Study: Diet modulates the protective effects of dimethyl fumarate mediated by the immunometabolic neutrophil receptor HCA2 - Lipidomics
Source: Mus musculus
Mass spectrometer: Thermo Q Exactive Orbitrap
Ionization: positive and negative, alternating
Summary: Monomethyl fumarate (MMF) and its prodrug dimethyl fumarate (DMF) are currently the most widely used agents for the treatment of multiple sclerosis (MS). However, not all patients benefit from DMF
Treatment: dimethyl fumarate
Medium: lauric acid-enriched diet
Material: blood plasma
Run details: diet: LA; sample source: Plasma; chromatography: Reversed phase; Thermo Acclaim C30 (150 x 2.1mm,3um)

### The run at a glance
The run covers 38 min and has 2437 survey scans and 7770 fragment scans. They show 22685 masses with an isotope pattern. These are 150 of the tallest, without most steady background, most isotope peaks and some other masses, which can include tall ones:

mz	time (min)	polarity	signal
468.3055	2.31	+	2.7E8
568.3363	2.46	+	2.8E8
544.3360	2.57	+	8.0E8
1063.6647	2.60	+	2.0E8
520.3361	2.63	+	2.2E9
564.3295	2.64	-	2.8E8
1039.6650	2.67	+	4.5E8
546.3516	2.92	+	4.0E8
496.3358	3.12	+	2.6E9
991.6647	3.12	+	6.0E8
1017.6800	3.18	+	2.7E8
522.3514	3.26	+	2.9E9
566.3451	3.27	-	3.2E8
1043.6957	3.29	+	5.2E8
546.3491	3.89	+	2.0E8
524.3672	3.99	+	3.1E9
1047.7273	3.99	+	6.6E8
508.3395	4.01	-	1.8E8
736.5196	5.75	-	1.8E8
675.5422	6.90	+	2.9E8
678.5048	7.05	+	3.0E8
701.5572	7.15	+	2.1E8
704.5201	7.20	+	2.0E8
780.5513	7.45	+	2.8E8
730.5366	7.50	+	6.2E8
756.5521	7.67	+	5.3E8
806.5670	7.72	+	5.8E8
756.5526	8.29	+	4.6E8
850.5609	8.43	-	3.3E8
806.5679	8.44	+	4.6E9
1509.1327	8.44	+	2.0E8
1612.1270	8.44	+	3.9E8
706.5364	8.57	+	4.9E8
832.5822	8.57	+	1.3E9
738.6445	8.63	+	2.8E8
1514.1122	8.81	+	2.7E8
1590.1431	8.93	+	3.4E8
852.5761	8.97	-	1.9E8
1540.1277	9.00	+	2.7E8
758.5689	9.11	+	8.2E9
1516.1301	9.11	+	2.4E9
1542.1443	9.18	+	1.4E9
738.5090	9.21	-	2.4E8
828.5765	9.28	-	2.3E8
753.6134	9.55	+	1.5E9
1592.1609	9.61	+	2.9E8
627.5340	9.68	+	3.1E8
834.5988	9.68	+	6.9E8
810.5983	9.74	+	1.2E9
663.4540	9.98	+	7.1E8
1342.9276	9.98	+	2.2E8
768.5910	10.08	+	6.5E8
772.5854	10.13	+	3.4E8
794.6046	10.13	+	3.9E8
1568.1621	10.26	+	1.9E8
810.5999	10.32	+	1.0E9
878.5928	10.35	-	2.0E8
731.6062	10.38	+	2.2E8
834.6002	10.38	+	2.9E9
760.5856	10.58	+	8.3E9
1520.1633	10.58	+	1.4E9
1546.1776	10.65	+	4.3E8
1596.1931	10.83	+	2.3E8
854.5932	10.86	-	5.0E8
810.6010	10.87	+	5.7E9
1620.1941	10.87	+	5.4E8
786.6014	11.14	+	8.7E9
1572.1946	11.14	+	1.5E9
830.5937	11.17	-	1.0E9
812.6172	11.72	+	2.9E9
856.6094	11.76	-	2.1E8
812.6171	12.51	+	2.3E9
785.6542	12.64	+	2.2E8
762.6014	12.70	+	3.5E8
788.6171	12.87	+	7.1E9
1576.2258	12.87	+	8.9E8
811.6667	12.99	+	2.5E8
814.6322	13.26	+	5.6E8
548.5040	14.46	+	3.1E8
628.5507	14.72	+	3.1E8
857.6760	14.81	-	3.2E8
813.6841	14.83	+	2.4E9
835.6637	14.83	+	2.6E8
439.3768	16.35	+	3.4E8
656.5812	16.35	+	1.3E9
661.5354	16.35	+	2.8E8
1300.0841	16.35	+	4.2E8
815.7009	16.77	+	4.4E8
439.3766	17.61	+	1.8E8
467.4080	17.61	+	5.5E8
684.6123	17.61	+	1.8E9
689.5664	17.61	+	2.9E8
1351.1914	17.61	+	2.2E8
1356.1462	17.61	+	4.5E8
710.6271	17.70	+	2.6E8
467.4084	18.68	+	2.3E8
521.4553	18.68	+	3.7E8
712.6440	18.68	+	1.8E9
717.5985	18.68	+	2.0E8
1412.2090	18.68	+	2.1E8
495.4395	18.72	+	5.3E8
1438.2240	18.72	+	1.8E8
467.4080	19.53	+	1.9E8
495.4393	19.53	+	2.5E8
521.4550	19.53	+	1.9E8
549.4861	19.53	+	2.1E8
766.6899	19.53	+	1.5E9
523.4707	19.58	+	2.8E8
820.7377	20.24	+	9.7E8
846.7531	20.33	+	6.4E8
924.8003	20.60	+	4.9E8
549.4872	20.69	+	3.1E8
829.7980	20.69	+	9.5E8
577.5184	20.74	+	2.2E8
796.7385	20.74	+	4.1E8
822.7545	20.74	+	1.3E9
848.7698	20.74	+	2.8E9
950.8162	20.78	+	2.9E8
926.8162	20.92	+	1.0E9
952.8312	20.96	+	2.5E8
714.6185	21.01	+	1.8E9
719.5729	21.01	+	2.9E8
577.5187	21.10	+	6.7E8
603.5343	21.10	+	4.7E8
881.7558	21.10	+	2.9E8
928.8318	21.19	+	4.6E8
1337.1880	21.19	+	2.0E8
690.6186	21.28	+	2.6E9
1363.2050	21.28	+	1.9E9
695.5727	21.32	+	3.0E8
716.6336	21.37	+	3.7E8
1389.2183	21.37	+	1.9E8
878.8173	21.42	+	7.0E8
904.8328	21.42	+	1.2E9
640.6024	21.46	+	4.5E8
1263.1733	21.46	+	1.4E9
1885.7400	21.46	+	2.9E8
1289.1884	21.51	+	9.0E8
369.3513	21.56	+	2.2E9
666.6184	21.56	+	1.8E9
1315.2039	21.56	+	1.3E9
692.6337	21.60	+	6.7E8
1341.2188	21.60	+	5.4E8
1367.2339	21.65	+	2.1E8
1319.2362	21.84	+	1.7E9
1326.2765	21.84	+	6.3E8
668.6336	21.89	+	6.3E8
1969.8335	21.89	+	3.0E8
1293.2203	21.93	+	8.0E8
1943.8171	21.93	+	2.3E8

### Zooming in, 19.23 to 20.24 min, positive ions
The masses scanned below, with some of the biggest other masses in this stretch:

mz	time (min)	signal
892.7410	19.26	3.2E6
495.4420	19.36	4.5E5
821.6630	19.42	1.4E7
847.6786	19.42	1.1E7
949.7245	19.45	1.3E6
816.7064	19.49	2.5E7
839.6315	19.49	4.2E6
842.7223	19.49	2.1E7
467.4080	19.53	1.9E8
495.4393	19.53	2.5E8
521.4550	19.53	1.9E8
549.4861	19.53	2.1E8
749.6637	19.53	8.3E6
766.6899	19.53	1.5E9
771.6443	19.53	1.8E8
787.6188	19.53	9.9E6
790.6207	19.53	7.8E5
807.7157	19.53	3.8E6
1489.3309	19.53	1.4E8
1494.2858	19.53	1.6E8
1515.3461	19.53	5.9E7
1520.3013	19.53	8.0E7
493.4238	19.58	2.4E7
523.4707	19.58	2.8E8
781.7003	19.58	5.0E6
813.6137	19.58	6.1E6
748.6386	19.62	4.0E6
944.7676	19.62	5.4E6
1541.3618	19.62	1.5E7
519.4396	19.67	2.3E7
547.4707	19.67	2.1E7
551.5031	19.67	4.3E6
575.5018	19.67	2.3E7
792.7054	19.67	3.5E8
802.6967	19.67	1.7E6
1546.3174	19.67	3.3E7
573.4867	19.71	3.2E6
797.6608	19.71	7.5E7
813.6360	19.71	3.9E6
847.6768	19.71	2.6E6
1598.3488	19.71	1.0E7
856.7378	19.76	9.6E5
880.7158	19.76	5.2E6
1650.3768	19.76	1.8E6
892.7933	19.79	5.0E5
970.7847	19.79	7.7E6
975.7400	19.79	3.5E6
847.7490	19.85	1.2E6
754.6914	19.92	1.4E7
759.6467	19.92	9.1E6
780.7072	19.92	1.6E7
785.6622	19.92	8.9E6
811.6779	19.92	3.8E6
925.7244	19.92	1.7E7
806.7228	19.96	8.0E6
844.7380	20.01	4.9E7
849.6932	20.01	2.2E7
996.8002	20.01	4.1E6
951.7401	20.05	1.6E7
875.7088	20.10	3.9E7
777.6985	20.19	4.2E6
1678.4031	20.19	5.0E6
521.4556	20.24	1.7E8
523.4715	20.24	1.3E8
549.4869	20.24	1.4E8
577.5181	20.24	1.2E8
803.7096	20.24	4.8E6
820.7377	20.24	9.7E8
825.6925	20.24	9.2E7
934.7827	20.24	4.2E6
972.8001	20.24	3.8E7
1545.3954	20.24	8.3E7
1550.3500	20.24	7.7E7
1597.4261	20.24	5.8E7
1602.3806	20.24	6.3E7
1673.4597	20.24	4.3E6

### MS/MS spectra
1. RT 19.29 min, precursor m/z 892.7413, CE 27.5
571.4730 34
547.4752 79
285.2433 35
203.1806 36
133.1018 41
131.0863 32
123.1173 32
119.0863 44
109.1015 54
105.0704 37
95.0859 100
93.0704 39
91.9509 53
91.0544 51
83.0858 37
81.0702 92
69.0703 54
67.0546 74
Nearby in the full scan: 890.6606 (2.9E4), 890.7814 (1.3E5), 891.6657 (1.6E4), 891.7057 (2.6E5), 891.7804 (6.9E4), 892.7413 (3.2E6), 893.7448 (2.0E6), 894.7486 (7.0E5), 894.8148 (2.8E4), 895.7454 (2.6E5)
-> Ion formula C57H98NO6+; adduct and structure open. Estimated probability 1.00.
Assigned peaks:
67.0546 C5H7+
69.0703 C5H9+
81.0702 C6H9+
83.0858 C6H11+
91.0544 C7H7+
93.0704 C7H9+
95.0859 C7H11+
105.0704 C8H9+
109.1015 C8H13+
119.0863 C9H11+
123.1173 C9H15+
131.0863 C10H11+
133.1018 C10H13+
203.1806 C15H23+
285.2433 C17H33O3+
547.4752 C35H63O4+
571.4730 C37H63O4+

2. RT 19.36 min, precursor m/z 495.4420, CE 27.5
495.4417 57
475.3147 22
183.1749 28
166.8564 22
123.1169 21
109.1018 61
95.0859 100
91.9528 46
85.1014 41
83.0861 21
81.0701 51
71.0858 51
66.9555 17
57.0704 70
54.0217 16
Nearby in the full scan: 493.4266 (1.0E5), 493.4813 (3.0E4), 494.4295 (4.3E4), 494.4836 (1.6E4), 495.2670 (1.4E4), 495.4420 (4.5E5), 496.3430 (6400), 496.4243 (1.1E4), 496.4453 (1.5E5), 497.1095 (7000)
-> Ion formula probably C31H59O4+.
Assigned peaks:
57.0704 C4H9+
71.0858 C5H11+
81.0701 C6H9+
83.0861 C6H11+
85.1014 C6H13+
95.0859 C7H11+
109.1018 C8H13+
123.1169 C9H15+
183.1749 C12H23O+
495.4417 C31H59O4+ (precursor)

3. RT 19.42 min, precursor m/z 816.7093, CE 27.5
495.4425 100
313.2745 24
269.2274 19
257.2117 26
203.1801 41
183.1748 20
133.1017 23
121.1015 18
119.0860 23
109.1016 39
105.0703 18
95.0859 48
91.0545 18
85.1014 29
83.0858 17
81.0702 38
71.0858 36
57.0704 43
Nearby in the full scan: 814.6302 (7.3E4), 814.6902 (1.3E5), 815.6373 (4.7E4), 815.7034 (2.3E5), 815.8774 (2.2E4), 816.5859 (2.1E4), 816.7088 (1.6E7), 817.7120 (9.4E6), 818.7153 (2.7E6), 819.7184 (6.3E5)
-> [M+NH4]+ of TG 48:4, C51H90O6 (rule-based lipid annotation).
Assigned peaks:
57.0704 C4H9+
71.0858 C5H11+
81.0702 C6H9+
83.0858 C6H11+
85.1014 C6H13+
91.0545 C7H7+
95.0859 C7H11+
105.0703 C8H9+
109.1016 C8H13+
119.0860 C9H11+
121.1015 C9H13+
133.1017 C10H13+
183.1748 C12H23O+
203.1801 C15H23+
257.2117 C15H29O3+
269.2274 C20H29+
313.2745 C19H37O3+
495.4425 C31H59O4+

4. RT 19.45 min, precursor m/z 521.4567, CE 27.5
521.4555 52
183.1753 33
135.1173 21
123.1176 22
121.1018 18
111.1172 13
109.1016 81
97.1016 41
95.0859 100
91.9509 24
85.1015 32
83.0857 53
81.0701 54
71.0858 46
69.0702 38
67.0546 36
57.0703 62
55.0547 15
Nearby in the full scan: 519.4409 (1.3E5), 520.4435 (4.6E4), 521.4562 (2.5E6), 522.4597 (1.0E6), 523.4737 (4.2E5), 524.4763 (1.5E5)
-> Ion C33H61O4+, likely [M+H-H2O]+ of C33H62O5; structure open. Estimated probability 0.91. Likely class: Glycerolipids.
Assigned peaks:
55.0547 C4H7+
57.0703 C4H9+
67.0546 C5H7+
69.0702 C5H9+
71.0858 C5H11+
81.0701 C6H9+
83.0857 C6H11+
85.1015 C6H13+
95.0859 C7H11+
97.1016 C7H13+
109.1016 C8H13+
111.1172 C8H15+
121.1018 C9H13+
123.1176 C9H15+
135.1173 C10H15+
183.1753 C12H23O+
521.4555 C33H61O4+ (precursor)

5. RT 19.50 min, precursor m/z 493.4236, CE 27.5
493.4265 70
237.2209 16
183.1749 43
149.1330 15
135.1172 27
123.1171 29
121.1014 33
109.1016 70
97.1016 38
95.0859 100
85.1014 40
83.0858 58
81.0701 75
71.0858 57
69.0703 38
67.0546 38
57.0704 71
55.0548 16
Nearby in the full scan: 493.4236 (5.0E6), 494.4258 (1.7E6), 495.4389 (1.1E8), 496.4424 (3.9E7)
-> Ion formula probably C31H57O4+.
Assigned peaks:
55.0548 C4H7+
57.0704 C4H9+
67.0546 C5H7+
69.0703 C5H9+
71.0858 C5H11+
81.0701 C6H9+
83.0858 C6H11+
85.1014 C6H13+
95.0859 C7H11+
97.1016 C7H13+
109.1016 C8H13+
121.1014 C9H13+
123.1171 C9H15+
135.1172 C10H15+
149.1330 C11H17+
183.1749 C12H23O+
237.2209 C16H29O+
493.4265 C31H57O4+ (precursor)

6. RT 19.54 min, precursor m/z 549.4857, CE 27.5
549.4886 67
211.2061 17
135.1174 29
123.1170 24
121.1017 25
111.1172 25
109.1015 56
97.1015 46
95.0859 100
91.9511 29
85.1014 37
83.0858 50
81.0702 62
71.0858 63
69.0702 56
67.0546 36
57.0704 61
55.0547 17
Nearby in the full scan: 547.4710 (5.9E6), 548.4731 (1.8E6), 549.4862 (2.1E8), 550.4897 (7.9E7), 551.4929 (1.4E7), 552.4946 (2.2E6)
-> Ion formula C35H65O4+; adduct and structure open. Estimated probability 1.00. Likely class: Glycerolipids.
Assigned peaks:
55.0547 C4H7+
57.0704 C4H9+
67.0546 C5H7+
69.0702 C5H9+
71.0858 C5H11+
81.0702 C6H9+
83.0858 C6H11+
85.1014 C6H13+
95.0859 C7H11+
97.1015 C7H13+
109.1015 C8H13+
111.1172 C8H15+
121.1017 C9H13+
123.1170 C9H15+
135.1174 C10H15+
211.2061 C14H27O+
549.4886 C35H65O4+ (precursor)

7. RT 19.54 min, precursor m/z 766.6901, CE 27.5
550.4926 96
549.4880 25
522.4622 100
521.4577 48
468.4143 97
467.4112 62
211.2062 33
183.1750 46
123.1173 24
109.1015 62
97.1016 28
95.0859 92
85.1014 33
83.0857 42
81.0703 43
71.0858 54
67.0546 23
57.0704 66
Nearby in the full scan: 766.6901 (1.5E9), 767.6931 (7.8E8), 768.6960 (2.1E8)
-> Lipid: TG 44:1 (C47H88O6, [M+NH4]+).
Assigned peaks:
57.0704 C4H9+
67.0546 C5H7+
71.0858 C5H11+
81.0703 C6H9+
83.0857 C6H11+
85.1014 C6H13+
95.0859 C7H11+
97.1016 C7H13+
109.1015 C8H13+
123.1173 C9H15+
183.1750 C12H23O+
211.2062 C14H27O+
467.4112 C29H55O4+
521.4577 C33H61O4+
549.4880 C35H65O4+

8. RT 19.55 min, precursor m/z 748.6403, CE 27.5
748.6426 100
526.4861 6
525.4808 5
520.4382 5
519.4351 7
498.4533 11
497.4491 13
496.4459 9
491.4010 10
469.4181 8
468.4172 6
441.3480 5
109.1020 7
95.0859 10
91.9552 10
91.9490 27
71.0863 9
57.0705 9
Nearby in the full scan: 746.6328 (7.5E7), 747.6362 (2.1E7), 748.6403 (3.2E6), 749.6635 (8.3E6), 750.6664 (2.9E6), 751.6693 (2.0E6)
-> Ion formula probably C44H87NNaO6+. This ion alone may not settle the call. Estimated probability 0.81.
Assigned peaks:
57.0705 C4H9+
71.0863 C5H11+
95.0859 C7H11+
109.1020 C8H13+
498.4533 C30H60NO4+
519.4351 C31H60NaO4+
520.4382 C30H59NNaO4+
526.4861 C32H64NO4+
748.6426 C44H87NNaO6+ (precursor)

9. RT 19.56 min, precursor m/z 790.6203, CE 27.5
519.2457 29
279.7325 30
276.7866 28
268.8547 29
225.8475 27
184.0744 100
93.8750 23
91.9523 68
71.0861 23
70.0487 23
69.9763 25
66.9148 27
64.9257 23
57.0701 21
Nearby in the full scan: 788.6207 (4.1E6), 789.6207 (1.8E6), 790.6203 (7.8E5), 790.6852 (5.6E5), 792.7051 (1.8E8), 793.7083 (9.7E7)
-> By mass alone: 71.0861 C5H11+, 57.0701 C4H9+.

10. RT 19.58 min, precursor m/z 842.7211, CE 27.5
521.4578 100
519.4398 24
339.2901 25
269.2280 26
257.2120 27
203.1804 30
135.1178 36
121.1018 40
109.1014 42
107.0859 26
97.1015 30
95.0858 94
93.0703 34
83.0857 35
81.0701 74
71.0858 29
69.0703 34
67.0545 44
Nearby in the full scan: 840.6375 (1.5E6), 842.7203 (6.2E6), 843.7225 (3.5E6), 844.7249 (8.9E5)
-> Lipid: TG 50:5 (C53H92O6, [M+NH4]+). Sum composition; the individual chains are not resolved.
Assigned peaks:
67.0545 C5H7+
69.0703 C5H9+
71.0858 C5H11+
81.0701 C6H9+
83.0857 C6H11+
93.0703 C7H9+
95.0858 C7H11+
97.1015 C7H13+
107.0859 C8H11+
109.1014 C8H13+
121.1018 C9H13+
135.1178 C10H15+
203.1804 C15H23+
257.2120 C15H29O3+
269.2280 C20H29+
339.2901 C21H39O3+
519.4398 C33H59O4+
521.4578 C33H61O4+

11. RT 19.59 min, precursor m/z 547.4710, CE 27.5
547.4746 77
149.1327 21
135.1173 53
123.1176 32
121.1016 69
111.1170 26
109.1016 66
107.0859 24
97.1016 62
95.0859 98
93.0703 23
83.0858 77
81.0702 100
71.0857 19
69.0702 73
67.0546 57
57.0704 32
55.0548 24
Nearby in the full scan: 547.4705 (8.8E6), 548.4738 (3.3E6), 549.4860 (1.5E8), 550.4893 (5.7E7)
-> Ion formula C35H63O4+; adduct and structure open. Estimated probability 0.99. Likely class: Glycerolipids.
Assigned peaks:
55.0548 C4H7+
57.0704 C4H9+
67.0546 C5H7+
69.0702 C5H9+
71.0857 C5H11+
81.0702 C6H9+
83.0858 C6H11+
93.0703 C7H9+
95.0859 C7H11+
97.1016 C7H13+
107.0859 C8H11+
109.1016 C8H13+
111.1170 C8H15+
121.1016 C9H13+
123.1176 C9H15+
135.1173 C10H15+
149.1327 C11H17+
547.4746 C35H63O4+ (precursor)

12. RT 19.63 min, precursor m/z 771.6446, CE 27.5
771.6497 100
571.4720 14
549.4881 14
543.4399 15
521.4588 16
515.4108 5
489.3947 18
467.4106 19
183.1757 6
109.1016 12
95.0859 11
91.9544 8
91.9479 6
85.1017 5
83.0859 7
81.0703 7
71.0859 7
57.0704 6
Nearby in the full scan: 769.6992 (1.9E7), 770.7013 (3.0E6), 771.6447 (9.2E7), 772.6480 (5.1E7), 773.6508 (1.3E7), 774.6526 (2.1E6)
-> Comes out with scan 7, and the two masses fit one molecule, C47H88O6, as [M+NH4]+ there and [M+Na]+ here. That would make the ion C47H88NaO6+.
Assigned peaks:
57.0704 C4H9+
71.0859 C5H11+
81.0703 C6H9+
83.0859 C6H11+
85.1017 C6H13+
95.0859 C7H11+
109.1016 C8H13+
183.1757 C12H23O+
515.4108 C31H56NaO4+
543.4399 C33H60NaO4+
571.4720 C35H64NaO4+
771.6497 C47H88NaO6+ (precursor)

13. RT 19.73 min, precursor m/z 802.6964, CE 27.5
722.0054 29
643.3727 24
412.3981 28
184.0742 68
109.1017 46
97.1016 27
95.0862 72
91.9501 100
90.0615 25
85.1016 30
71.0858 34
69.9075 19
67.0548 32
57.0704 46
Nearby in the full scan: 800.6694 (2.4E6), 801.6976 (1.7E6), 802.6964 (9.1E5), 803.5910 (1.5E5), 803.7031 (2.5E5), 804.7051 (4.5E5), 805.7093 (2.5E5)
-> By mass alone: 109.1017 C8H13+, 97.1016 C7H13+, 95.0862 C7H11+, 85.1016 C6H13+, 71.0858 C5H11+, 67.0548 C5H7+, 57.0704 C4H9+.

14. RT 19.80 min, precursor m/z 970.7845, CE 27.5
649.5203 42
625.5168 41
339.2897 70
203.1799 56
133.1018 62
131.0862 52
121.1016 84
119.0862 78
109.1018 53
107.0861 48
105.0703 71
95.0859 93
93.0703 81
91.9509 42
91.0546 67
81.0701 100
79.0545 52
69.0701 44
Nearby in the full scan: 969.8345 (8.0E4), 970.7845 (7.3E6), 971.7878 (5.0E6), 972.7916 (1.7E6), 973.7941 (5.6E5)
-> Ion formula probably C63H104NO6+.
Assigned peaks:
69.0701 C5H9+
79.0545 C6H7+
81.0701 C6H9+
91.0546 C7H7+
93.0703 C7H9+
95.0859 C7H11+
105.0703 C8H9+
107.0861 C8H11+
109.1018 C8H13+
119.0862 C9H11+
121.1016 C9H13+
131.0862 C10H11+
133.1018 C10H13+
203.1799 C15H23+
339.2897 C21H39O3+
625.5168 C41H69O4+
649.5203 C43H69O4+

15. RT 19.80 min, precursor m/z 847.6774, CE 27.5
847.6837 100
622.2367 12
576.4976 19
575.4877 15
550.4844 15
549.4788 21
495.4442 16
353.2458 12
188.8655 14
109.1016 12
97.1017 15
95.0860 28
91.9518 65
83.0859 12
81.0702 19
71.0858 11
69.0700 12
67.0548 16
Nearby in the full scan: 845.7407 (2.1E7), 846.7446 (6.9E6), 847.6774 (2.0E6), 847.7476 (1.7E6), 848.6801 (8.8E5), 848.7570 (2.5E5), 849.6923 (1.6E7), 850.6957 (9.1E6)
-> Ion formula C53H92NaO6+; adduct and structure open. Estimated probability 0.93. Likely class: Glycerolipids. This ion alone may not settle the call.
Assigned peaks:
67.0548 C5H7+
69.0700 C5H9+
71.0858 C5H11+
81.0702 C6H9+
83.0859 C6H11+
95.0860 C7H11+
97.1017 C7H13+
109.1016 C8H13+
575.4877 C40H63O2+
847.6837 C53H92NaO6+ (precursor)

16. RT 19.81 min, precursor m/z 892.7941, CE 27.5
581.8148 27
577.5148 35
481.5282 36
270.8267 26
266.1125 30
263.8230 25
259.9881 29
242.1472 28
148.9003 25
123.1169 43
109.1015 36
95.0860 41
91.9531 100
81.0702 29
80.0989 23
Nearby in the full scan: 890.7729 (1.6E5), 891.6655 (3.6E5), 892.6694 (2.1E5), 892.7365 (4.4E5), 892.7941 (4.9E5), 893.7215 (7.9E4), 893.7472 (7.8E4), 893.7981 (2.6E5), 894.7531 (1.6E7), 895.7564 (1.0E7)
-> Ion formula probably C55H106NO7+. The call may need more than this one scan. Some main peaks are unassigned, so the spectrum may be mixed. The spectrum may be mixed.

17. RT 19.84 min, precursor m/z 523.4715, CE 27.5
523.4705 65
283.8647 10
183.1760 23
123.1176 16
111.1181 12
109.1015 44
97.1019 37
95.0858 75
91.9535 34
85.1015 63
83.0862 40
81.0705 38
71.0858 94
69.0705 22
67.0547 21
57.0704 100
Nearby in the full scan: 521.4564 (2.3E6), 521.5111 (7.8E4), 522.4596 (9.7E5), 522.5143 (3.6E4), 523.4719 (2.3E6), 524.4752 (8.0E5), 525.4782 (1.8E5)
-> Ion C33H63O4+, likely [M+H-H2O]+ of C33H64O5; structure open. Estimated probability 0.93. Likely class: Glycerolipids.
Assigned peaks:
57.0704 C4H9+
67.0547 C5H7+
69.0705 C5H9+
71.0858 C5H11+
81.0705 C6H9+
83.0862 C6H11+
85.1015 C6H13+
95.0858 C7H11+
97.1019 C7H13+
109.1015 C8H13+
111.1181 C8H15+
123.1176 C9H15+
183.1760 C12H23O+
523.4705 C33H63O4+ (precursor)

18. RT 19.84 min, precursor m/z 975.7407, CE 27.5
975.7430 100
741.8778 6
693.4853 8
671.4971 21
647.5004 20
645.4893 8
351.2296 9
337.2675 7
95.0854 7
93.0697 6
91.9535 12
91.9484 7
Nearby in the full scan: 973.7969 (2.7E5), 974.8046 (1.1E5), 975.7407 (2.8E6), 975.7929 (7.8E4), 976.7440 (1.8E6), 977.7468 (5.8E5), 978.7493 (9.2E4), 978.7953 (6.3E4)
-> Ion formula probably C63H100NaO6+.
Assigned peaks:
93.0697 C7H9+
95.0854 C7H11+
671.4971 C43H68NaO4+
975.7430 C63H100NaO6+ (precursor)

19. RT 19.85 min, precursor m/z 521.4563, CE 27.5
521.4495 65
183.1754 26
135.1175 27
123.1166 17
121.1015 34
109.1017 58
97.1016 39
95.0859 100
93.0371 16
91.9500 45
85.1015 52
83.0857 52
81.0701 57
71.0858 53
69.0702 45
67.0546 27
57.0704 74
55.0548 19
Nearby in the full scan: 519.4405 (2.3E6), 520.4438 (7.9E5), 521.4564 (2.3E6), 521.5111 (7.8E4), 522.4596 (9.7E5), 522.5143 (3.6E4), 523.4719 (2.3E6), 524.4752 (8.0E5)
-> Ranked ion formulas (unconfirmed): C33H61O4+, score 0.63. Assuming C33H61O4+: fragments: 183.1754 C12H23O+, 135.1175 C10H15+, 123.1166 C9H15+, 121.1015 C9H13+, 109.1017 C8H13+, 97.1016 C7H13+, 95.0859 C7H11+, 85.1015 C6H13+, 83.0857 C6H11+, 81.0701 C6H9+, 71.0858 C5H11+, 69.0702 C5H9+, 67.0546 C5H7+, 57.0704 C4H9+, 55.0548 C4H7+.

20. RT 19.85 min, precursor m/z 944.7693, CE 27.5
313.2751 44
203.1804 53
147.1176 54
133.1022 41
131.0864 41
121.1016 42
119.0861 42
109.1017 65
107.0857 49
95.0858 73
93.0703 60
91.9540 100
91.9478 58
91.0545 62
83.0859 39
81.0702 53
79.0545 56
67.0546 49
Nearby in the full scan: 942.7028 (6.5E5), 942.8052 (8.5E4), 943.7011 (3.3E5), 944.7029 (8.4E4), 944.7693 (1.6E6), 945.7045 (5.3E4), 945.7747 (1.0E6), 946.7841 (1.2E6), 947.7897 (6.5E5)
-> Ion formula C61H102NO6+; adduct and structure open. Estimated probability 0.91. Likely class: Glycerolipids.
Assigned peaks:
67.0546 C5H7+
79.0545 C6H7+
81.0702 C6H9+
83.0859 C6H11+
91.0545 C7H7+
93.0703 C7H9+
95.0858 C7H11+
107.0857 C8H11+
109.1017 C8H13+
119.0861 C9H11+
121.1016 C9H13+
131.0864 C10H11+
133.1022 C10H13+
147.1176 C11H15+
203.1804 C15H23+
313.2751 C19H37O3+

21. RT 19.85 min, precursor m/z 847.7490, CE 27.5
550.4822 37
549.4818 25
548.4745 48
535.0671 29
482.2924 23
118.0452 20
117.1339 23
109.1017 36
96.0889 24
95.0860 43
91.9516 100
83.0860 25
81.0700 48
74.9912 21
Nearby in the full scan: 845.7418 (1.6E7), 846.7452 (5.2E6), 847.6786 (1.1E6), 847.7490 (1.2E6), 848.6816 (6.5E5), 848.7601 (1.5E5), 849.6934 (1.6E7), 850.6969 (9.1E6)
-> Ion formula C52H99N2O6+; adduct and structure open. This ion alone may not settle the call. Estimated probability 0.91.
Assigned peaks:
81.0700 C6H9+
83.0860 C6H11+
95.0860 C7H11+
109.1017 C8H13+
548.4745 C34H62NO4+
549.4818 C30H65N2O6+
550.4822 C34H64NO4+

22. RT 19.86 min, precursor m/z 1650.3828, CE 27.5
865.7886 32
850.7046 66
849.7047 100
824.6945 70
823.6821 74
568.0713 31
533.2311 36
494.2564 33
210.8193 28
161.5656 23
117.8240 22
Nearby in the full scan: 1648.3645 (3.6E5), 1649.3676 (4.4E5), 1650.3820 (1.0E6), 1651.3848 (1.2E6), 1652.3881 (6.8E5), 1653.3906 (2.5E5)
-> Ion formula probably C106H185O12+. This ion alone may not settle the call. Some main peaks are unassigned, so the spectrum may be mixed.

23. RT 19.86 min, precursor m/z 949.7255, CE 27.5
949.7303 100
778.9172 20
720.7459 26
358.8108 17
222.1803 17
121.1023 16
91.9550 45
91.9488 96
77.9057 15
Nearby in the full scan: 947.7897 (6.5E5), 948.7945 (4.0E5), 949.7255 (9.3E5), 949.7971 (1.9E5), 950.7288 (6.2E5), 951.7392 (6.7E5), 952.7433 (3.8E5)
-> Ion formula probably C61H98NaO6+. This scan alone may not settle the call. Some main peaks are unassigned, so the spectrum may be mixed.

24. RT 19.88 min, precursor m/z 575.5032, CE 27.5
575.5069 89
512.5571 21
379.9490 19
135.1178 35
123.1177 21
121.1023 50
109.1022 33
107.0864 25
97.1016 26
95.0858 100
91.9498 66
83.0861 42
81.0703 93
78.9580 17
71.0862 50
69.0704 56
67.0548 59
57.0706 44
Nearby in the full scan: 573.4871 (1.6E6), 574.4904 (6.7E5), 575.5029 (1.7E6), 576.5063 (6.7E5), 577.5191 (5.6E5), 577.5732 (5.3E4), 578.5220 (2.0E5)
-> Ion C37H67O4+, likely [M+H-H2O]+ of C37H68O5; structure open. This scan alone may not settle the call. Estimated probability 0.70.
Assigned peaks:
57.0706 C4H9+
67.0548 C5H7+
69.0704 C5H9+
71.0862 C5H11+
81.0703 C6H9+
83.0861 C6H11+
95.0858 C7H11+
97.1016 C7H13+
107.0864 C8H11+
109.1022 C8H13+
121.1023 C9H13+
123.1177 C9H15+
135.1178 C10H15+
575.5069 C37H67O4+ (precursor)

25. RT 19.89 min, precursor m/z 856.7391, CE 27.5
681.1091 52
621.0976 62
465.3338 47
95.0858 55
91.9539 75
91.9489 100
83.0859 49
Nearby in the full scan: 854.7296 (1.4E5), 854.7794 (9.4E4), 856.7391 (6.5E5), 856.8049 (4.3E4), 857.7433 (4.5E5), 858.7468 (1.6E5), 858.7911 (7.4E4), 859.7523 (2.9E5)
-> Ion formula C54H98NO6+; adduct and structure open. This scan alone may not settle the call. Some main peaks are unassigned, so the spectrum may be mixed.

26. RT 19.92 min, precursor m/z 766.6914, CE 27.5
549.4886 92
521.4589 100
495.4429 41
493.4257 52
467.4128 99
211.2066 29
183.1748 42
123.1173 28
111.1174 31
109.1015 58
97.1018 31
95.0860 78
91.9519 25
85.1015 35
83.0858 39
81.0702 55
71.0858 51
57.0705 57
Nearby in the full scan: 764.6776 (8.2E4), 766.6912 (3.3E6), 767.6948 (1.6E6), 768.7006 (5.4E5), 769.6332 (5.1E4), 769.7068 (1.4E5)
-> Level 3: TG 44:1 | C47H88O6 | [M+NH4]+. Only the total of carbons and double bonds is known.
Assigned peaks:
57.0705 C4H9+
71.0858 C5H11+
81.0702 C6H9+
83.0858 C6H11+
85.1015 C6H13+
95.0860 C7H11+
97.1018 C7H13+
109.1015 C8H13+
111.1174 C8H15+
123.1173 C9H15+
183.1748 C12H23O+
211.2066 C14H27O+
467.4128 C29H55O4+
493.4257 C31H57O4+
495.4429 C31H59O4+
521.4589 C33H61O4+
549.4886 C35H65O4+

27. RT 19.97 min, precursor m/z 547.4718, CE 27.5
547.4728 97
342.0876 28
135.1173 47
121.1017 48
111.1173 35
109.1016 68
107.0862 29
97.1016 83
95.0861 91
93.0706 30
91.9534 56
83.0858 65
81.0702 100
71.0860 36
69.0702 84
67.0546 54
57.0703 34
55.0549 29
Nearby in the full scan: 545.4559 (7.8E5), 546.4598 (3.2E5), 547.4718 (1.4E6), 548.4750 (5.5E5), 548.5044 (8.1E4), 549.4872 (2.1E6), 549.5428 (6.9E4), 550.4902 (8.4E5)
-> Ion formula C35H63O4+; adduct and structure open. Estimated probability 0.99. Likely class: Glycerolipids.
Assigned peaks:
55.0549 C4H7+
57.0703 C4H9+
67.0546 C5H7+
69.0702 C5H9+
71.0860 C5H11+
81.0702 C6H9+
83.0858 C6H11+
93.0706 C7H9+
95.0861 C7H11+
97.1016 C7H13+
107.0862 C8H11+
109.1016 C8H13+
111.1173 C8H15+
121.1017 C9H13+
135.1173 C10H15+
547.4728 C35H63O4+ (precursor)

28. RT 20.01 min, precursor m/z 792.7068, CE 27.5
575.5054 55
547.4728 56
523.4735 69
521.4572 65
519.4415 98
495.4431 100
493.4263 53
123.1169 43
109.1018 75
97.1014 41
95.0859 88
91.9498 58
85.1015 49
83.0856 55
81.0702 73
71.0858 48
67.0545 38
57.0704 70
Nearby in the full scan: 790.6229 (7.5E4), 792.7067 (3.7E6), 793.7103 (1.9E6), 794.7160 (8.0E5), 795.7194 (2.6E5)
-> triacylglycerol; TG 46:2; C49H90O6; [M+NH4]+. Only the total of carbons and double bonds is known.
Assigned peaks:
57.0704 C4H9+
67.0545 C5H7+
71.0858 C5H11+
81.0702 C6H9+
83.0856 C6H11+
85.1015 C6H13+
95.0859 C7H11+
97.1014 C7H13+
109.1018 C8H13+
123.1169 C9H15+
493.4263 C31H57O4+
495.4431 C31H59O4+
519.4415 C33H59O4+
521.4572 C33H61O4+
523.4735 C33H63O4+
547.4728 C35H63O4+
575.5054 C37H67O4+

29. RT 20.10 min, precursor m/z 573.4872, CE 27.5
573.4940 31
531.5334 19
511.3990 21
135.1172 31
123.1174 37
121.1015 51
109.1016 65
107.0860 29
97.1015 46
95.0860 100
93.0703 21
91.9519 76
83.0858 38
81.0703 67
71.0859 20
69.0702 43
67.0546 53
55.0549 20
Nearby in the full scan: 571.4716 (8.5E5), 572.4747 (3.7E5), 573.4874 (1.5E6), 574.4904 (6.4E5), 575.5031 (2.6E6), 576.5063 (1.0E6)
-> Ion formula probably C37H65O4+. The call may need more than this one scan. Estimated probability 0.73.
Assigned peaks:
55.0549 C4H7+
67.0546 C5H7+
69.0702 C5H9+
71.0859 C5H11+
81.0703 C6H9+
83.0858 C6H11+
93.0703 C7H9+
95.0860 C7H11+
97.1015 C7H13+
107.0860 C8H11+
109.1016 C8H13+
121.1015 C9H13+
123.1174 C9H15+
135.1172 C10H15+
573.4940 C37H65O4+ (precursor)

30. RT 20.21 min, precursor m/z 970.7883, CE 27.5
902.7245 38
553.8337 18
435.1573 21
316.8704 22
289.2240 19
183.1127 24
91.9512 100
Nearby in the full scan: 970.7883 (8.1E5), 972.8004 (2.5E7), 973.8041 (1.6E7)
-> Ion formula probably C63H104NO6+. Some main peaks are unassigned, so the spectrum may be mixed.

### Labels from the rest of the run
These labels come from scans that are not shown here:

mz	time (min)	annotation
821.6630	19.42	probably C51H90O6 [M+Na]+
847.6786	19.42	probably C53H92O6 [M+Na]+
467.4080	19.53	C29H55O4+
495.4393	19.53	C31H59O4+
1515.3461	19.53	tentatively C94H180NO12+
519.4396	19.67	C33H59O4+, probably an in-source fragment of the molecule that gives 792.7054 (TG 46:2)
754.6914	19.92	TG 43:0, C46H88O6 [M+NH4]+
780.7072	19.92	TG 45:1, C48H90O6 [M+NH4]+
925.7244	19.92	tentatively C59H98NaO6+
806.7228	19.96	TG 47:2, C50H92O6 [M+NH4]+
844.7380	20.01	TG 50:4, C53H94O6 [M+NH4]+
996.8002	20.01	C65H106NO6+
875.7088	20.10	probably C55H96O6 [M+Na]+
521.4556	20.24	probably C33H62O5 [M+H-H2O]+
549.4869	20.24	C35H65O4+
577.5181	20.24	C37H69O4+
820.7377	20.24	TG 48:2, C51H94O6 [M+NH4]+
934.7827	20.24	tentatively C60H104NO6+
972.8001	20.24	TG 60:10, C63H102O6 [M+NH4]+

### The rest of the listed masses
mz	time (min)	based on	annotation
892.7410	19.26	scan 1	C57H98NO6+
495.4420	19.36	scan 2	tentatively C31H59O4+
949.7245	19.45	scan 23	tentatively C61H98NaO6+ (the spectrum may be mixed)
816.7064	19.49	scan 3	TG 48:4, C51H90O6 [M+NH4]+
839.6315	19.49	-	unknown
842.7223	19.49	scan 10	TG 50:5, C53H92O6 [M+NH4]+
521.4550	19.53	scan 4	probably C33H62O5 [M+H-H2O]+
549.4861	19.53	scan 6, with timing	C35H65O4+, probably an in-source fragment of the molecule that gives 766.6899 (TG 44:1)
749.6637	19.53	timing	probably [M+H]+ of the molecule that gives 766.6899 (TG 44:1)
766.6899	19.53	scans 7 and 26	TG 44:1, C47H88O6 [M+NH4]+
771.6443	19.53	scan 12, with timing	probably [M+Na]+ of the molecule that gives 766.6899 (TG 44:1)
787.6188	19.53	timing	probably [M+K]+ of the molecule that gives 766.6899 (TG 44:1)
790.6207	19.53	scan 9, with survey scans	probably an isotope peak of 787.6188
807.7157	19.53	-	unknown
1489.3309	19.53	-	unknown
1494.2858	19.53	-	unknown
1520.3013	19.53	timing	probably [2M+Na]+ of the molecule that gives 766.6899 (TG 44:1)
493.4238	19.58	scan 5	tentatively C31H57O4+
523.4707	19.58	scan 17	probably C33H64O5 [M+H-H2O]+
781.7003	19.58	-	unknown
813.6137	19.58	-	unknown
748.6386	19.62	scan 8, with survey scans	probably an isotope peak of 745.6295, and not the ion that its scan alone suggests
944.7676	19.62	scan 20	C61H102NO6+
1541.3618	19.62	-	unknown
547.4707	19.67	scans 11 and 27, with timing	C35H63O4+, probably an in-source fragment of the molecule that gives 792.7054 (TG 46:2)
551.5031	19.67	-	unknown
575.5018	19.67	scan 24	probably C37H68O5 [M+H-H2O]+
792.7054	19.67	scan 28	TG 46:2, C49H90O6 [M+NH4]+
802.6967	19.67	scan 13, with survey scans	probably an isotope peak of 801.6970
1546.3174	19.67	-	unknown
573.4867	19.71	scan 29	tentatively C37H65O4+
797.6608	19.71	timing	probably [M+Na]+ of the molecule that gives 792.7054 (TG 46:2)
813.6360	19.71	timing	probably [M+K]+ of the molecule that gives 792.7054 (TG 46:2)
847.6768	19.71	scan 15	probably C53H92NaO6+
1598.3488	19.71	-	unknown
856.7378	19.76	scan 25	probably C54H98NO6+ (the spectrum may be mixed)
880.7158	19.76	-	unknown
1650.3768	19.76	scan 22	tentatively C106H185O12+ (the spectrum may be mixed)
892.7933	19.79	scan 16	tentatively C55H106NO7+ (the spectrum may be mixed)
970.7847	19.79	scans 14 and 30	tentatively C63H104NO6+
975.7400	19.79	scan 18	tentatively C63H100NaO6+
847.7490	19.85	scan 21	probably C52H99N2O6+
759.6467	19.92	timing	probably [M+Na]+ of the molecule that gives 754.6914 (TG 43:0)
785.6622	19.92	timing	probably [M+Na]+ of the molecule that gives 780.7072 (TG 45:1)
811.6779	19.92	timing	probably [M+Na]+ of the molecule that gives 806.7228 (TG 47:2)
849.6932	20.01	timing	probably [M+Na]+ of the molecule that gives 844.7380 (TG 50:4)
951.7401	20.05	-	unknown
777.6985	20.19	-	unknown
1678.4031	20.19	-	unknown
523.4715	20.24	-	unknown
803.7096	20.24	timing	probably [M+H]+ of the molecule that gives 820.7377 (TG 48:2)
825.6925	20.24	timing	probably [M+Na]+ of the molecule that gives 820.7377 (TG 48:2)
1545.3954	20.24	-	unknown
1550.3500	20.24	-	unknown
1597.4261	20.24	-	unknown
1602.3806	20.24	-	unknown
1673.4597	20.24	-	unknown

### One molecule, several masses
- At 19.53 min, 6 masses probably come from one molecule, TG 44:1 (C47H88O6): 766.6899 [M+NH4]+, 749.6637 [M+H]+, 771.6443 [M+Na]+, 787.6188 [M+K]+, 1520.3013 [2M+Na]+ and 549.4861 fragment.
- At 19.67 min, 5 masses probably come from one molecule, TG 46:2 (C49H90O6): 792.7054 [M+NH4]+, 797.6608 [M+Na]+, 813.6360 [M+K]+, 519.4396 fragment and 547.4707 fragment.
- At 19.92 min, 2 masses probably come from one molecule, TG 45:1 (C48H90O6): 780.7072 [M+NH4]+ and 785.6622 [M+Na]+.
- At 19.92 min, 2 masses probably come from one molecule, TG 43:0 (C46H88O6): 754.6914 [M+NH4]+ and 759.6467 [M+Na]+.
- At 19.96 min, 2 masses probably come from one molecule, TG 47:2 (C50H92O6): 806.7228 [M+NH4]+ and 811.6779 [M+Na]+.
- At 20.01 min, 2 masses probably come from one molecule, TG 50:4 (C53H94O6): 844.7380 [M+NH4]+ and 849.6932 [M+Na]+.
- At 20.24 min, 3 masses probably come from one molecule, TG 48:2 (C51H94O6): 820.7377 [M+NH4]+, 803.7096 [M+H]+ and 825.6925 [M+Na]+.